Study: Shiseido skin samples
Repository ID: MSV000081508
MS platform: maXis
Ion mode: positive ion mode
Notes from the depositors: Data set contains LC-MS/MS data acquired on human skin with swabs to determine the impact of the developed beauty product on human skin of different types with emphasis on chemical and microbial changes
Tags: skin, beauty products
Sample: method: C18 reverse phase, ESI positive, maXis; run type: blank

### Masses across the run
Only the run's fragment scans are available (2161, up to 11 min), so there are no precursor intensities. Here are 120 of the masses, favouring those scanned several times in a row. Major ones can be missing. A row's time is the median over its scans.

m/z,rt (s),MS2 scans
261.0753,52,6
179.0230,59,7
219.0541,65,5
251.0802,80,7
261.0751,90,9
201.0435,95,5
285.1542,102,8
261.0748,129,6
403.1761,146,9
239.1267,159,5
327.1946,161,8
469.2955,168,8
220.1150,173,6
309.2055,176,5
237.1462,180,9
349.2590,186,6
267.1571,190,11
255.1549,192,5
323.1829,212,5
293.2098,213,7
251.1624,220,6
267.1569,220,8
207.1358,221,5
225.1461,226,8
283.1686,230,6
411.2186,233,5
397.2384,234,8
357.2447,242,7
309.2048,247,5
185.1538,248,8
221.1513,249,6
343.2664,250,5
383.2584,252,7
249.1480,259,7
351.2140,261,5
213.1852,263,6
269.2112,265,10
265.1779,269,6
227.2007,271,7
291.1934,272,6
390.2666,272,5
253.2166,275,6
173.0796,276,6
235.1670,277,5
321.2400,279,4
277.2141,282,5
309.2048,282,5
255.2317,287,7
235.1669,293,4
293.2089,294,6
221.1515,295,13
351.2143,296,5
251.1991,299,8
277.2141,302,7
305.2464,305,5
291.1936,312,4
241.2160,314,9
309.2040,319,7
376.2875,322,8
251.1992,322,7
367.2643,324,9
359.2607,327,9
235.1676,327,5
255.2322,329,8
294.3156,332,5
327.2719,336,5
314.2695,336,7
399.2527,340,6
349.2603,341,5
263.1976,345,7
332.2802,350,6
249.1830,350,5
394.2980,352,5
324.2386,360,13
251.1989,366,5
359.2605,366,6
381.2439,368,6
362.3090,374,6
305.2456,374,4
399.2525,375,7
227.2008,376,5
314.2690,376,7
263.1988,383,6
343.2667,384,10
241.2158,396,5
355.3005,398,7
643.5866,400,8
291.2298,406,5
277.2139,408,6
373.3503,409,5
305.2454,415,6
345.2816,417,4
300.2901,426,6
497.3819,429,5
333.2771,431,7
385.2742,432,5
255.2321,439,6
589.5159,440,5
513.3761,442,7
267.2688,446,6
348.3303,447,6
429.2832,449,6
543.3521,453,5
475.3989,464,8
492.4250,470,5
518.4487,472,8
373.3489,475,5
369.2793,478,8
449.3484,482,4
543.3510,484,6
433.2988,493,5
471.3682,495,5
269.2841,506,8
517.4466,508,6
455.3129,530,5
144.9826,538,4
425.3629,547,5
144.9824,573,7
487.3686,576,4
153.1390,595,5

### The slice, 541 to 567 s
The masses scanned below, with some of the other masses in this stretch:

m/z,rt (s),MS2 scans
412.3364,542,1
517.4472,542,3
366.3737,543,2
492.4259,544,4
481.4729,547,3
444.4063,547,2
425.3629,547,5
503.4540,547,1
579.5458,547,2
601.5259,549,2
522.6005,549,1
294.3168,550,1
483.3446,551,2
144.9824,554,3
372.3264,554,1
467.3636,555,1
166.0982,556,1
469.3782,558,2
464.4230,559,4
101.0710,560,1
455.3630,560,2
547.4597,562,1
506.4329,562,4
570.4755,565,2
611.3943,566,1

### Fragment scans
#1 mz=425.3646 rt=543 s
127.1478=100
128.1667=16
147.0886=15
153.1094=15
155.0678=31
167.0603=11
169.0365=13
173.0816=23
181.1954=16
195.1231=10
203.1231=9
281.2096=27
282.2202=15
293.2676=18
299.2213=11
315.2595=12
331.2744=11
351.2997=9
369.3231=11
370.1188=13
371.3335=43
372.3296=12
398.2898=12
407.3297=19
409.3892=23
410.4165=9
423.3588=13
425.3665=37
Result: Best ion formula, uncertain: C26H49O4+.

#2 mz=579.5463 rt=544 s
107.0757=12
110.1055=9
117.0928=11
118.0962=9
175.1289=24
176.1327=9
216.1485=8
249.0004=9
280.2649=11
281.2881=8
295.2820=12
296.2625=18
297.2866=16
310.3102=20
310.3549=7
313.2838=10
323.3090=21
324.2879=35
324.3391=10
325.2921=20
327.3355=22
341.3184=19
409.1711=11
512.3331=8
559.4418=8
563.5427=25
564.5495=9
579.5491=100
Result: Best ion formula, uncertain: C36H71N2O3+. A better scan would help confirm this.

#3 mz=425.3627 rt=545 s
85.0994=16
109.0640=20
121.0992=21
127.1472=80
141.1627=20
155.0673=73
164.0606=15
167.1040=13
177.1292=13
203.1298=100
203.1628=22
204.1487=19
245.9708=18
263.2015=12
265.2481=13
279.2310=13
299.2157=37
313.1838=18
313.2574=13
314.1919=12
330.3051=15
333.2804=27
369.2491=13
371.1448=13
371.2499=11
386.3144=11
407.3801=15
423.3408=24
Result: Best ion formula, uncertain: C26H49O4+.

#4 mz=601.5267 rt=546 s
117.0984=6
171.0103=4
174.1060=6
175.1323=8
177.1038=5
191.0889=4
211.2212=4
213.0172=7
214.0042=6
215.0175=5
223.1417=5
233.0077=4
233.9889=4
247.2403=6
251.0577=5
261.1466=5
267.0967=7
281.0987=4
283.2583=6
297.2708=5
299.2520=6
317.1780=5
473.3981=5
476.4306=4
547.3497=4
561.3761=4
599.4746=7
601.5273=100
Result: Best ion formula, uncertain: C36H70N2NaO3+. Another ion of the same compound would help confirm this.

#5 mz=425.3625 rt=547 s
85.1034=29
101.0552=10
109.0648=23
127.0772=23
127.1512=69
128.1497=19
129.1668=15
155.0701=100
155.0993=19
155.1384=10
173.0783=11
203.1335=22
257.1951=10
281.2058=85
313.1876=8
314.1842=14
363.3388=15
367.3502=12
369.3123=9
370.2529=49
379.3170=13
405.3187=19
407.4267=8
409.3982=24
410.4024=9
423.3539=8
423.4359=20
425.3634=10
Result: Tentatively DINCH, CC(C)CCCCCCOC(=O)C1CCCCC1C(=O)OCCCCCCC(C)C (C26H48O4, [M+H]+). Much of the strong signal is not assigned to this ion.

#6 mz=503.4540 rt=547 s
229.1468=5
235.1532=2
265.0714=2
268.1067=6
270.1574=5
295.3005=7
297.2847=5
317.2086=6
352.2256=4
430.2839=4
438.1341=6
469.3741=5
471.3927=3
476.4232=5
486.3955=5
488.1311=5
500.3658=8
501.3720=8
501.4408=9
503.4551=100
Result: Ion formula C30H60N2NaO2+; adduct and structure open. Another ion of the same compound would help confirm this.

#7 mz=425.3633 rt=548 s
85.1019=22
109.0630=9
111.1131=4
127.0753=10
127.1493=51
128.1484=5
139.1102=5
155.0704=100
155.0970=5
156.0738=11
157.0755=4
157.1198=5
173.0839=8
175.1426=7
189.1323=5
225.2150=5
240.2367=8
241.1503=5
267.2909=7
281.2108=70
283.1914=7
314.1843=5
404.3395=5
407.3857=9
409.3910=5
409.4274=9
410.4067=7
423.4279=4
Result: Tentatively DINCH, CC(C)CCCCCCOC(=O)C1CCCCC1C(=O)OCCCCCCC(C)C (C26H48O4, [M+H]+).
Peak formulas, by exact mass: 85.1019 = C6H13+; 109.0630 = C7H9O+; 127.0753 = C7H11O2+; 127.1493 = C9H19+; 139.1102 = C9H15O+; 155.0704 = C8H11O3+; 281.2108 = C17H29O3+; 283.1914 = C16H27O4+
Possible structures for C26H48O4 [M+H]+ (probability): DINCH, CC(C)CCCCCCOC(=O)C1CCCCC1C(=O)OCCCCCCC(C)C, p=0.56; dinonyl cyclohexane-1,2-dicarboxylate, CCCCCCCCCOC(=O)C1CCCCC1C(=O)OCCCCCCCCC, p=0.06; 2-O-(7-methyloctyl) 1-O-nonyl cyclohexane-1,2-dicarboxylate, CCCCCCCCCOC(=O)C1CCCCC1C(=O)OCCCCCCC(C)C, p=0.04; CC(C)CCCCCCCCCCOC(=O)C1CCCCC1C(=O)OCCC(C)C, p=0.04; not listed, p=0.30

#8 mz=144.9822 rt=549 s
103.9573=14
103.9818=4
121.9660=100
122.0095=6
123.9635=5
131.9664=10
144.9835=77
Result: Reads as inorganic or metal-containing ion.

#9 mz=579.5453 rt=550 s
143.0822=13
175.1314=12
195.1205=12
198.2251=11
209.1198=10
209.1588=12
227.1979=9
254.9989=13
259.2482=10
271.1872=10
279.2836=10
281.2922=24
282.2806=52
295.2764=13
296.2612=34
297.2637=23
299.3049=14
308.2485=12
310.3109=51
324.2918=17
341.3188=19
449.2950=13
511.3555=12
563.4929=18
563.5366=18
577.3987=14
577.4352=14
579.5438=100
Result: C36H71N2O3+; most likely C36H70N2O3 as [M+H]+. No structure assigned. A better scan would help confirm this.
Peak formulas, by exact mass: 143.0822 = C6H11N2O2+; 175.1314 = C9H19O3+; 281.2922 = C18H37N2+; 282.2806 = C18H36NO+; 295.2764 = C18H35N2O+; 296.2612 = C18H34NO2+; 299.3049 = C18H39N2O+; 310.3109 = C20H40NO+; 324.2918 = C20H38NO2+; 341.3188 = C20H41N2O2+; 579.5438 = C36H71N2O3+ precursor

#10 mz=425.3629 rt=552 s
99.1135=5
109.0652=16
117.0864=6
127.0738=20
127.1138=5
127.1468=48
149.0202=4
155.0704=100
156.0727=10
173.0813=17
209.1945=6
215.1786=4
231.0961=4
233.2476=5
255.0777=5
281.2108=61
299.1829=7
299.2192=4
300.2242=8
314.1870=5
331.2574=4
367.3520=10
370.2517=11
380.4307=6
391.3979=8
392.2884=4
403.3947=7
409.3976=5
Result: Tentatively DINCH, CC(C)CCCCCCOC(=O)C1CCCCC1C(=O)OCCCCCCC(C)C (C26H48O4, [M+H]+).
Peak formulas, by exact mass: 109.0652 = C7H9O+; 127.0738 = C7H11O2+; 127.1468 = C9H19+; 155.0704 = C8H11O3+; 173.0813 = C8H13O4+; 215.1786 = C16H23+; 281.2108 = C17H29O3+; 299.2192 = C17H31O4+
Possible structures for C26H48O4 [M+H]+ (probability): DINCH, CC(C)CCCCCCOC(=O)C1CCCCC1C(=O)OCCCCCCC(C)C, p=0.56; dinonyl cyclohexane-1,2-dicarboxylate, CCCCCCCCCOC(=O)C1CCCCC1C(=O)OCCCCCCCCC, p=0.07; not listed, p=0.37

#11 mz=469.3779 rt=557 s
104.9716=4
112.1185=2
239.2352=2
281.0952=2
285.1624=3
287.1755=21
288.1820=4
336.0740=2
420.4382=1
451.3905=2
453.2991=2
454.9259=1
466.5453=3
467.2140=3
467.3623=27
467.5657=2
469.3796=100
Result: Formula candidates: C30H49N2O2+, score 0.19. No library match.

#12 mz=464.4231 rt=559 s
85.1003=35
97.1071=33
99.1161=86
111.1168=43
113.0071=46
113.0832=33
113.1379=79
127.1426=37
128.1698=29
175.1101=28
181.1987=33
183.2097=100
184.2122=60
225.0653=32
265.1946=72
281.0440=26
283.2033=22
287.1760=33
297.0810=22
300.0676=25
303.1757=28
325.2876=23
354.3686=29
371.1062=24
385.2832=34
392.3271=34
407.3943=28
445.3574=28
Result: By mass alone: 111.1168 C8H15+, 99.1161 C7H15+, 85.1003 C6H13+. No formula scored well. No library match.

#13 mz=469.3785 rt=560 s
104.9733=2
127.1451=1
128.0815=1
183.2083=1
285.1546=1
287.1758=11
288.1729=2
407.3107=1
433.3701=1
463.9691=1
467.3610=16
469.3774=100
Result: Formula candidates: C30H49N2O2+, score 0.21. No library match.

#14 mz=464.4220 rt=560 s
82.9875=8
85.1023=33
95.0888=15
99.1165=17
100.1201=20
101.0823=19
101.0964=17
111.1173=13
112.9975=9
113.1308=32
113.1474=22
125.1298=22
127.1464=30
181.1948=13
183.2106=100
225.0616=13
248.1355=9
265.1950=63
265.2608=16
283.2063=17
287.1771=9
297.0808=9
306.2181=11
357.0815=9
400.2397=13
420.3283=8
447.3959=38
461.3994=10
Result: Precursor loses NH3 to 447.3959. By mass alone: 127.1464 C9H19+, 113.1308 C8H17+, 111.1173 C8H15+, 99.1165 C7H15+, 85.1023 C6H13+. No formula scored well. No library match.

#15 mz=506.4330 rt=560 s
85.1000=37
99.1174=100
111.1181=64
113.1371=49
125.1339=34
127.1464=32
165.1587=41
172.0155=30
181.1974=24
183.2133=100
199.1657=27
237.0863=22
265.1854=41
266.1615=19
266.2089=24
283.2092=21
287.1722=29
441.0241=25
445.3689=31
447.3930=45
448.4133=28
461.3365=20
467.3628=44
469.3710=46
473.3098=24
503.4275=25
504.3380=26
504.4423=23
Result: By mass alone: 127.1464 C9H19+, 125.1339 C9H17+, 111.1181 C8H15+, 99.1174 C7H15+, 85.1000 C6H13+. No formula scored well. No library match.

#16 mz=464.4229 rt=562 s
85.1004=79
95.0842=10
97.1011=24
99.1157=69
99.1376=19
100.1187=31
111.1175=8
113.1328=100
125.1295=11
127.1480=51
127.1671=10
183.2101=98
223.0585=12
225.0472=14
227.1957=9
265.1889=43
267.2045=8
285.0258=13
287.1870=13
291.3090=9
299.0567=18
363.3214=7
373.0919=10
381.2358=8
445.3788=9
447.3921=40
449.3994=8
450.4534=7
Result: By mass alone: 127.1480 C9H19+, 113.1328 C8H17+, 111.1175 C8H15+, 99.1157 C7H15+, 97.1011 C7H13+, 85.1004 C6H13+. Formula candidates: C28H54N3O2+, score 0.31. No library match.

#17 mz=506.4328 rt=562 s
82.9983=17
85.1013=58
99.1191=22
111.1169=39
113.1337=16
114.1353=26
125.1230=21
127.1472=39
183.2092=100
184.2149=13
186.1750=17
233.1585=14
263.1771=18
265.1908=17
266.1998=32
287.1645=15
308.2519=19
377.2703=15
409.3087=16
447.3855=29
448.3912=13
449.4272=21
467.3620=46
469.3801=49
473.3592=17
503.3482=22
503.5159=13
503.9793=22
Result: By mass alone: 127.1472 C9H19+, 113.1337 C8H17+, 111.1169 C8H15+, 85.1013 C6H13+. No formula scored well. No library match.

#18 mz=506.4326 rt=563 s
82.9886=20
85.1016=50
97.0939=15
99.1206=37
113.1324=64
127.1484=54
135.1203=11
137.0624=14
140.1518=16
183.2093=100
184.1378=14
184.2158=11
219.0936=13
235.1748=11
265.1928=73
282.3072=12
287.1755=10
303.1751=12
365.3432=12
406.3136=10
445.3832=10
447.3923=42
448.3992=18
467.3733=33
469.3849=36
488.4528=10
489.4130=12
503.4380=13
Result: Formula candidates: C28H61NO4P+, score 0.57; C30H56N3O3+, score 0.19. The first would be C28H60NO4P as [M+H]+. If C28H61NO4P+: assigned ions: 489.4130 C28H58O4P+, 447.3923 C26H56O3P+, 445.3832 C26H54O3P+, 183.2093 C13H27+, 127.1484 C9H19+, 113.1324 C8H17+, 85.1016 C6H13+, 82.9886 H4O3P+. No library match.

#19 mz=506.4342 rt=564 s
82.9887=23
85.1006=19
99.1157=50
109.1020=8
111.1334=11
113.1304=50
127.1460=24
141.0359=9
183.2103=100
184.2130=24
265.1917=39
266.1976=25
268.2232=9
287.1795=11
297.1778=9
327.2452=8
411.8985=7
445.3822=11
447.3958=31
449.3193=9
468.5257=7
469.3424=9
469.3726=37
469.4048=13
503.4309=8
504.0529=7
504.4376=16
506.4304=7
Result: By mass alone: 109.1020 C8H13+, 99.1157 C7H15+, 85.1006 C6H13+. No formula scored well. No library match.

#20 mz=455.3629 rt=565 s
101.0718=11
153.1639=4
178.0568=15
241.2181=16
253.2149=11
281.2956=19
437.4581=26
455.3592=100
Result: By mass alone: 153.1639 C11H21+, 101.0718 C4H9N2O+. No formula scored well. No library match.

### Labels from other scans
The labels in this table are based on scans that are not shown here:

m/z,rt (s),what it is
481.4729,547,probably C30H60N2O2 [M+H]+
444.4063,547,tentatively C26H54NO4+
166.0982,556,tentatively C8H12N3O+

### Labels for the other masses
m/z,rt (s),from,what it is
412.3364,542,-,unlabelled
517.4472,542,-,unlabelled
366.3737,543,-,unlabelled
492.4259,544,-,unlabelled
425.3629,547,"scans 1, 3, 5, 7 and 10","tentatively DINCH, C26H48O4 [M+H]+ (the spectrum may be mixed), usually a lab contaminant"
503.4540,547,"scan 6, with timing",probably [M+Na]+ of the molecule that gives 481.4729 (C30H60N2O2)
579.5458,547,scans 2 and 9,probably C36H70N2O3 [M+H]+
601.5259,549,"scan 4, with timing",probably [M+Na]+ of the molecule that gives 579.5458 (C36H70N2O3)
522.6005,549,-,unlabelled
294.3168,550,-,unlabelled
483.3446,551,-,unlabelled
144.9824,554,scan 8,probably an inorganic or metal-containing ion
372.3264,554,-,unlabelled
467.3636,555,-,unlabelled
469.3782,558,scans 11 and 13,unlabelled
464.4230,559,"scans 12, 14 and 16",unlabelled
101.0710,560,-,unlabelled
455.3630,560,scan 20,unlabelled
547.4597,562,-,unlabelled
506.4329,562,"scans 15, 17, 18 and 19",unlabelled
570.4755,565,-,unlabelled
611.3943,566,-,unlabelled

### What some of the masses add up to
- At 547 s, 2 masses probably come from one molecule, C30H60N2O2: 481.4729 [M+H]+ and 503.4540 [M+Na]+.
- At 547 s, 2 masses probably come from one molecule, C36H70N2O3: 579.5458 [M+H]+ and 601.5259 [M+Na]+.